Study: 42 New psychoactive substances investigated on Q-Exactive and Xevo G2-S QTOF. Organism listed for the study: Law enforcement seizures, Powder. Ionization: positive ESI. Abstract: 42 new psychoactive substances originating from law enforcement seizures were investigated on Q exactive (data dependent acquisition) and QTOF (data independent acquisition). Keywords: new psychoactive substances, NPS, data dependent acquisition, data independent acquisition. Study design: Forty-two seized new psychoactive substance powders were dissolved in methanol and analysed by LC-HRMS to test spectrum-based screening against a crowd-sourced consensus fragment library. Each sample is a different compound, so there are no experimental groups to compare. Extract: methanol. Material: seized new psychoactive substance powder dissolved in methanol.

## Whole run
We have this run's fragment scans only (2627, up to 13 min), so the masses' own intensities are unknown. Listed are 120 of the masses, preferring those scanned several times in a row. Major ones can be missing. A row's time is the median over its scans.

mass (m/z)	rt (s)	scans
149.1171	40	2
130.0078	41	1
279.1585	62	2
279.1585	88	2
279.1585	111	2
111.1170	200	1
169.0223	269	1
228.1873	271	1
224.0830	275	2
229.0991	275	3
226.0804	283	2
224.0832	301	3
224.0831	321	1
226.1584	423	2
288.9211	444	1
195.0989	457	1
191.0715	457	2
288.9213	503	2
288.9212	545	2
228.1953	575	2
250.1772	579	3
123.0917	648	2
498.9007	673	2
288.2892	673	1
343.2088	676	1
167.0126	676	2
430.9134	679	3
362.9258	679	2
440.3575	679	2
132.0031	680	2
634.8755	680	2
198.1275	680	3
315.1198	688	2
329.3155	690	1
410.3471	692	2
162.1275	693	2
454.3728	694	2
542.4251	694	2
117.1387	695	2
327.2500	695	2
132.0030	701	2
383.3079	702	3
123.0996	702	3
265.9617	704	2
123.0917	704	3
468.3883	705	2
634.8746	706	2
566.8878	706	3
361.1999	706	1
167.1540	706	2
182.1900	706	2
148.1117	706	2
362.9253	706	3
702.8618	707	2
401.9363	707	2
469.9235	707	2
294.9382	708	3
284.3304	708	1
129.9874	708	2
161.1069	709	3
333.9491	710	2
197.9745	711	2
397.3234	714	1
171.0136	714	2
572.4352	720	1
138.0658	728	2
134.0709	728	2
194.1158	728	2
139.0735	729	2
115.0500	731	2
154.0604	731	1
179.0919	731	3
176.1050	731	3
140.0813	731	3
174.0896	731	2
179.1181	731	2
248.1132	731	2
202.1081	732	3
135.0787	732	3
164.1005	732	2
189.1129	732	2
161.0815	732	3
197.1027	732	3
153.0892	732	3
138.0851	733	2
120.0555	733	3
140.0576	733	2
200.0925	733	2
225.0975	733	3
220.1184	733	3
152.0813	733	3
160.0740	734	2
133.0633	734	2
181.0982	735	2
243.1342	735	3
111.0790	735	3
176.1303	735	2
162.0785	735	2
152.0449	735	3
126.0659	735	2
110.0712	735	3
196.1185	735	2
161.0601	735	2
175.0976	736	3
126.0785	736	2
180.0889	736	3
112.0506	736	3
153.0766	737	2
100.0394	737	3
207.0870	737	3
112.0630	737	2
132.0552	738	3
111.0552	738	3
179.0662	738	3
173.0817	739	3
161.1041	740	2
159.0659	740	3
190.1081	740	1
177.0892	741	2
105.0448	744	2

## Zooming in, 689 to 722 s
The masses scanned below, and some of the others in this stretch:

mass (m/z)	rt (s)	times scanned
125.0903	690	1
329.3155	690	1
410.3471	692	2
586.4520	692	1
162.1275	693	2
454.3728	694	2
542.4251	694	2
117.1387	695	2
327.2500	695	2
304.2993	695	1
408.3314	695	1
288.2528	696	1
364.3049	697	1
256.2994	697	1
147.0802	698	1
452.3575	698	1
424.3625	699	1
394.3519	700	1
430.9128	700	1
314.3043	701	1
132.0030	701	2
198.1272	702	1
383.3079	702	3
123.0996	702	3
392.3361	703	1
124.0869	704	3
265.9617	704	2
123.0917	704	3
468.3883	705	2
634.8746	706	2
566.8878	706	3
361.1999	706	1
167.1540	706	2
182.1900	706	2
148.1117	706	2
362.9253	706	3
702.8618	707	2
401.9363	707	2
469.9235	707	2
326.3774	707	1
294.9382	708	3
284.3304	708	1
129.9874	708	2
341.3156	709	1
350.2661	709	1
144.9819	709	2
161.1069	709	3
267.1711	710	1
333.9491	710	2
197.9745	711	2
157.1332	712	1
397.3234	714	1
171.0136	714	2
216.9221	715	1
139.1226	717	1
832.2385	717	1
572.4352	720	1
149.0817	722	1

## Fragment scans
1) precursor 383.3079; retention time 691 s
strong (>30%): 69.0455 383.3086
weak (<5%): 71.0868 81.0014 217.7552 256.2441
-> Low-mass fragments fit 71.0868 C5H11+, 69.0455 C3H5N2+. Tentative formulas, best first: C25H39N2O+, score 0.08. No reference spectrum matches.

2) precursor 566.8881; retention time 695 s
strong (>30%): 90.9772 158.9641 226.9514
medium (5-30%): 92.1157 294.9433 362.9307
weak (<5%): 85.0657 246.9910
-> Reads as salt cluster ion.

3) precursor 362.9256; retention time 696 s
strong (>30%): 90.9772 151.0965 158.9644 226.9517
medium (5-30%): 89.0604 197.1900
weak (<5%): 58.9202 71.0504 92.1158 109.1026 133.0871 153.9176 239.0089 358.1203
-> Reads as salt cluster ion.

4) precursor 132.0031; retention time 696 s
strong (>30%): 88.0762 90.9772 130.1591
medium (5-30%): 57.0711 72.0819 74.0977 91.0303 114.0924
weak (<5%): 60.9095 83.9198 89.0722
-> Formula: undetermined. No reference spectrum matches.

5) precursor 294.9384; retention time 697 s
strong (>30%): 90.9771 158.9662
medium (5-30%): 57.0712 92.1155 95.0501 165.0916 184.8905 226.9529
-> Reads as salt cluster ion.

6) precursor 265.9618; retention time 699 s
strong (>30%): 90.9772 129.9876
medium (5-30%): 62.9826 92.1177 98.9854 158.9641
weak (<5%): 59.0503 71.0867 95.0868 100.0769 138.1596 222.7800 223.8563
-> Reads as inorganic or metal-containing ion.

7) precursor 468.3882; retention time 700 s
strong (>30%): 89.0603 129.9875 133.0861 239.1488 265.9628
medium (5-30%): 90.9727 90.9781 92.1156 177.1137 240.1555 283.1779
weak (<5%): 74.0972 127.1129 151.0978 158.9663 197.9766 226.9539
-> Likely formula C24H50O7 ([M+NH4]+, ion C24H54NO7+).
Assigned peaks:
283.1779 C12H27O7+
239.1488 C10H23O6+
127.1129 C8H15O+
Structure candidates for C24H50O7 [M+NH4]+, most likely first:
0.08 OCCCCCCCCCCCCCCOCCOCCOCCOCCOCCO (in silico)
0.06 CCCCCCCCCCCCC(O)COCCOCCOCCOCCOCCO
0.04 Hexaethylene glycol monododecyl ether, CCCCCCCCCCCCOCCOCCOCCOCCOCCOCCO
0.82 other

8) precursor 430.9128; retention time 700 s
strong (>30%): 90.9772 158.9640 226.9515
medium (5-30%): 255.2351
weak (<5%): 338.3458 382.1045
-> Reads as salt cluster ion.

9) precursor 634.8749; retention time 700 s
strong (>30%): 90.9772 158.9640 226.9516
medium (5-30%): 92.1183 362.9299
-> Reads as salt cluster ion.

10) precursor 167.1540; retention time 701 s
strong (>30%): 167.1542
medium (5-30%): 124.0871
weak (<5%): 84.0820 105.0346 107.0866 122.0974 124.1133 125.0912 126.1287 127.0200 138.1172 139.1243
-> Tentative composition C10H19N2+. The call may need more than this one scan.

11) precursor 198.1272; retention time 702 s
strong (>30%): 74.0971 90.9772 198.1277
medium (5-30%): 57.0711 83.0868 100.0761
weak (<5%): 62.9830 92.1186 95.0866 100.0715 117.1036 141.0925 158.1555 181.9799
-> Low-mass fragments fit 141.0925 C8H13O2+, 83.0868 C6H11+, 74.0971 C4H12N+, 57.0711 C4H9+. Formula: undetermined. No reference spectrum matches.

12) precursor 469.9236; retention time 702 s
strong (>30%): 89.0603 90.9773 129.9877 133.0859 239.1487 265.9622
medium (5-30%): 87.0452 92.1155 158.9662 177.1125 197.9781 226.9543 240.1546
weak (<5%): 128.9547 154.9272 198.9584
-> Low-mass fragments fit 89.0603 C4H9O2+, 87.0452 C4H7O2+. Commonly read as 89.0603 (polyethylene glycol unit), though other structures fit. Formula: undetermined. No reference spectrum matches.

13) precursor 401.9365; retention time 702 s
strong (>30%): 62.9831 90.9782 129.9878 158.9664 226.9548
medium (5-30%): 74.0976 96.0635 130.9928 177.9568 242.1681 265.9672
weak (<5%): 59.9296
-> Reads as inorganic or metal-containing ion.

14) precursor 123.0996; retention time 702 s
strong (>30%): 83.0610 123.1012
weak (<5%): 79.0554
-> Tentative composition C8H12N+. What was isolated is the M+1 isotope of that ion.

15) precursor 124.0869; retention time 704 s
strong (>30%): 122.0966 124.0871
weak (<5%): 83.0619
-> Tentative composition C6H10N3+.

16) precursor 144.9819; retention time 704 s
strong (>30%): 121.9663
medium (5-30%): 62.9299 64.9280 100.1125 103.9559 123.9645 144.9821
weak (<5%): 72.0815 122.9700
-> Reads as inorganic or metal-containing ion.

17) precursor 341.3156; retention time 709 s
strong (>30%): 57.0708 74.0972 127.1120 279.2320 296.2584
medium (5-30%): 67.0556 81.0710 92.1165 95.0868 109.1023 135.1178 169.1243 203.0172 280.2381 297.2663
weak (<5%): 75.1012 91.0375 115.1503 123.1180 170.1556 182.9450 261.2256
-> Tentative composition C20H41N2O2+.
Assigned peaks:
296.2584 C18H34NO2+ (C2H7N lost)
170.1556 C10H20NO+
169.1243 C10H17O2+
135.1178 C10H15+
127.1120 C8H15O+
123.1180 C9H15+
109.1023 C8H13+
95.0868 C7H11+
81.0710 C6H9+
74.0972 C4H12N+
67.0556 C5H7+
57.0708 C4H9+

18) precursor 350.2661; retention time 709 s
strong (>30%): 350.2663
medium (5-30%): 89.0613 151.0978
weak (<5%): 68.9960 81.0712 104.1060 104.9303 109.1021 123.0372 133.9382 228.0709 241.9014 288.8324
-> Low-mass fragments fit 109.1021 C8H13+, 104.1060 C5H14NO+, 89.0613 C4H9O2+, 81.0712 C6H9+. Commonly read as 104.1060 (choline), 89.0613 (polyethylene glycol unit), though other structures fit. Formula: undetermined. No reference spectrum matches.

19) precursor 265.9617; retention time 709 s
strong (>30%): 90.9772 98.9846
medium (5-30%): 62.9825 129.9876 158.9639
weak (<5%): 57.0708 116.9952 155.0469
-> Reads as inorganic or metal-containing ion.

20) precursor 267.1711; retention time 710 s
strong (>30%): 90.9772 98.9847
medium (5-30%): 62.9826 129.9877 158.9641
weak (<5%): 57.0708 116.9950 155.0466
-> [M+H]+ of C12H27O4P; a weak lead is Tributyl phosphate, CCCCOP(=O)(OCCCC)OCCCC or something close to it. This scan alone may not settle the call.
Assigned peaks:
155.0466 C4H12O4P+
98.9847 H4O4P+
Structure candidates for C12H27O4P [M+H]+, most likely first:
0.37 Tributyl phosphate, CCCCOP(=O)(OCCCC)OCCCC
0.09 Triisobutyl phosphate, CC(C)COP(=O)(OCC(C)C)OCC(C)C
0.54 other

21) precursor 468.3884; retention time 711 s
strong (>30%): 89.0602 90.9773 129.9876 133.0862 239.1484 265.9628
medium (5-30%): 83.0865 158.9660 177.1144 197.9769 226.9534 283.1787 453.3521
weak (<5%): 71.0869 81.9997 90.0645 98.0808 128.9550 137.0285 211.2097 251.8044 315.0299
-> Tentative composition C24H54NO7+.
Assigned peaks:
283.1787 C12H27O7+
239.1484 C10H23O6+
83.0865 C6H11+
Structure candidates for C24H50O7 [M+NH4]+, most likely first:
0.21 Hexaethylene glycol monododecyl ether, CCCCCCCCCCCCOCCOCCOCCOCCOCCOCCO
0.06 CCCCCCCCCCC(C)OCCOCCOCCOCCOCCOCCO (in silico)
0.03 CCCCCCCC(CCCC)OCCOCCOCCOCCOCCOCCO
0.70 other

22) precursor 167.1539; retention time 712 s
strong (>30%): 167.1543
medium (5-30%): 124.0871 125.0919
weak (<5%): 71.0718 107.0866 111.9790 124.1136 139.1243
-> Low-mass fragments fit 139.1243 C8H15N2+, 107.0866 C8H11+. Formula: undetermined. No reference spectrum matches.

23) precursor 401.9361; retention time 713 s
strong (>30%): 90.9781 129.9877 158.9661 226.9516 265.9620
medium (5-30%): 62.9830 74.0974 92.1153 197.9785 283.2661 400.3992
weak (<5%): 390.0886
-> Reads as inorganic or metal-containing ion.

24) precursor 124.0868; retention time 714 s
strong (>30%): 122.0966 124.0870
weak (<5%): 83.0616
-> Tentative composition C6H10N3+.

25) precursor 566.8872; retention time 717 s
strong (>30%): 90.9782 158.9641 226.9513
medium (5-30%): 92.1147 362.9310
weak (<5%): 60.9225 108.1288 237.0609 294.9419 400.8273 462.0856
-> Reads as salt cluster ion.

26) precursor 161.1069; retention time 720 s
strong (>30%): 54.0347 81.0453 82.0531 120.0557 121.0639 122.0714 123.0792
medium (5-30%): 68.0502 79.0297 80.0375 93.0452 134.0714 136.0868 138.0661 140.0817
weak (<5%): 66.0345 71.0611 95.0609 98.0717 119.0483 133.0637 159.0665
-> Likely formula C10H12N2 ([M+H]+, ion C10H13N2+). Some main peaks are unassigned, so the spectrum may be mixed.

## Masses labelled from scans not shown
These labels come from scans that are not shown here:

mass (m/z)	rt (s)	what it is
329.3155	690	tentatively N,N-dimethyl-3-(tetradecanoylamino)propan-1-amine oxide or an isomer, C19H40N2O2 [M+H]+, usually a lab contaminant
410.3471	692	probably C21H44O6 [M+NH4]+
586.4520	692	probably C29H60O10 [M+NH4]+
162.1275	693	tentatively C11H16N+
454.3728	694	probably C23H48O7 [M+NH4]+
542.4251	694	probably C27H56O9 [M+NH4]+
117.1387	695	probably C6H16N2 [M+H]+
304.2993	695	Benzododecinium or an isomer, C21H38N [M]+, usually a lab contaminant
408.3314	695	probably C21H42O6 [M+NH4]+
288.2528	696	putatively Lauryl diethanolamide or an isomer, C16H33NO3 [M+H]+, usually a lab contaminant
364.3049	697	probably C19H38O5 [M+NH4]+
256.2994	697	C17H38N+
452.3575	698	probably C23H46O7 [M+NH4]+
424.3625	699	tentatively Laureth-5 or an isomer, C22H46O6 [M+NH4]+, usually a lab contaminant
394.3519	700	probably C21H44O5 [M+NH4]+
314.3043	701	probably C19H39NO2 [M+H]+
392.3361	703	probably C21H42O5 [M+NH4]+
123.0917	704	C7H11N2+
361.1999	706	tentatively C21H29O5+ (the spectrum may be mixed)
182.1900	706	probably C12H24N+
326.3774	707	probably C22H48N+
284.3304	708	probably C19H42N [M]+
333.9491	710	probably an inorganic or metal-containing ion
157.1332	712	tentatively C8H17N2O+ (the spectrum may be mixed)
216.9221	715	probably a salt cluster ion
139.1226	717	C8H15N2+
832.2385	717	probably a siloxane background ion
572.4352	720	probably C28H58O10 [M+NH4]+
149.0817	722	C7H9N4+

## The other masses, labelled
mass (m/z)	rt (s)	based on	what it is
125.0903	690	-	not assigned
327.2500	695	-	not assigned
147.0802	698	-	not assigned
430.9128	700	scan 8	probably a salt cluster ion
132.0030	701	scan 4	not assigned
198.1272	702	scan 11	not assigned
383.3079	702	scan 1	not assigned
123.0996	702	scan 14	perhaps an isotope peak of C8H12N+
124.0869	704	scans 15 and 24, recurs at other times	tentatively C6H10N3+ (perhaps background, or a peak's tail)
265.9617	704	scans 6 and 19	probably an inorganic or metal-containing ion
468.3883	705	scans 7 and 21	probably C24H50O7 [M+NH4]+
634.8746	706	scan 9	probably a salt cluster ion
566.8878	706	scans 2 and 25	probably a salt cluster ion
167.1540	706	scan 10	tentatively C10H19N2+
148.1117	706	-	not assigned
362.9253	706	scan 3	probably a salt cluster ion
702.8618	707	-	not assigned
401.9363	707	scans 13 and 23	probably an inorganic or metal-containing ion
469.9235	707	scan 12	not assigned
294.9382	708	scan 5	probably a salt cluster ion
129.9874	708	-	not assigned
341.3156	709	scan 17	tentatively C20H41N2O2+
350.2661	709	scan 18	not assigned
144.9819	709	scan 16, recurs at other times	probably an inorganic or metal-containing ion (perhaps background, or a peak's tail)
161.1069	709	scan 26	probably C10H12N2 [M+H]+ (the spectrum may be mixed)
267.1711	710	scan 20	tentatively Tributyl phosphate or an isomer, C12H27O4P [M+H]+, usually a lab contaminant
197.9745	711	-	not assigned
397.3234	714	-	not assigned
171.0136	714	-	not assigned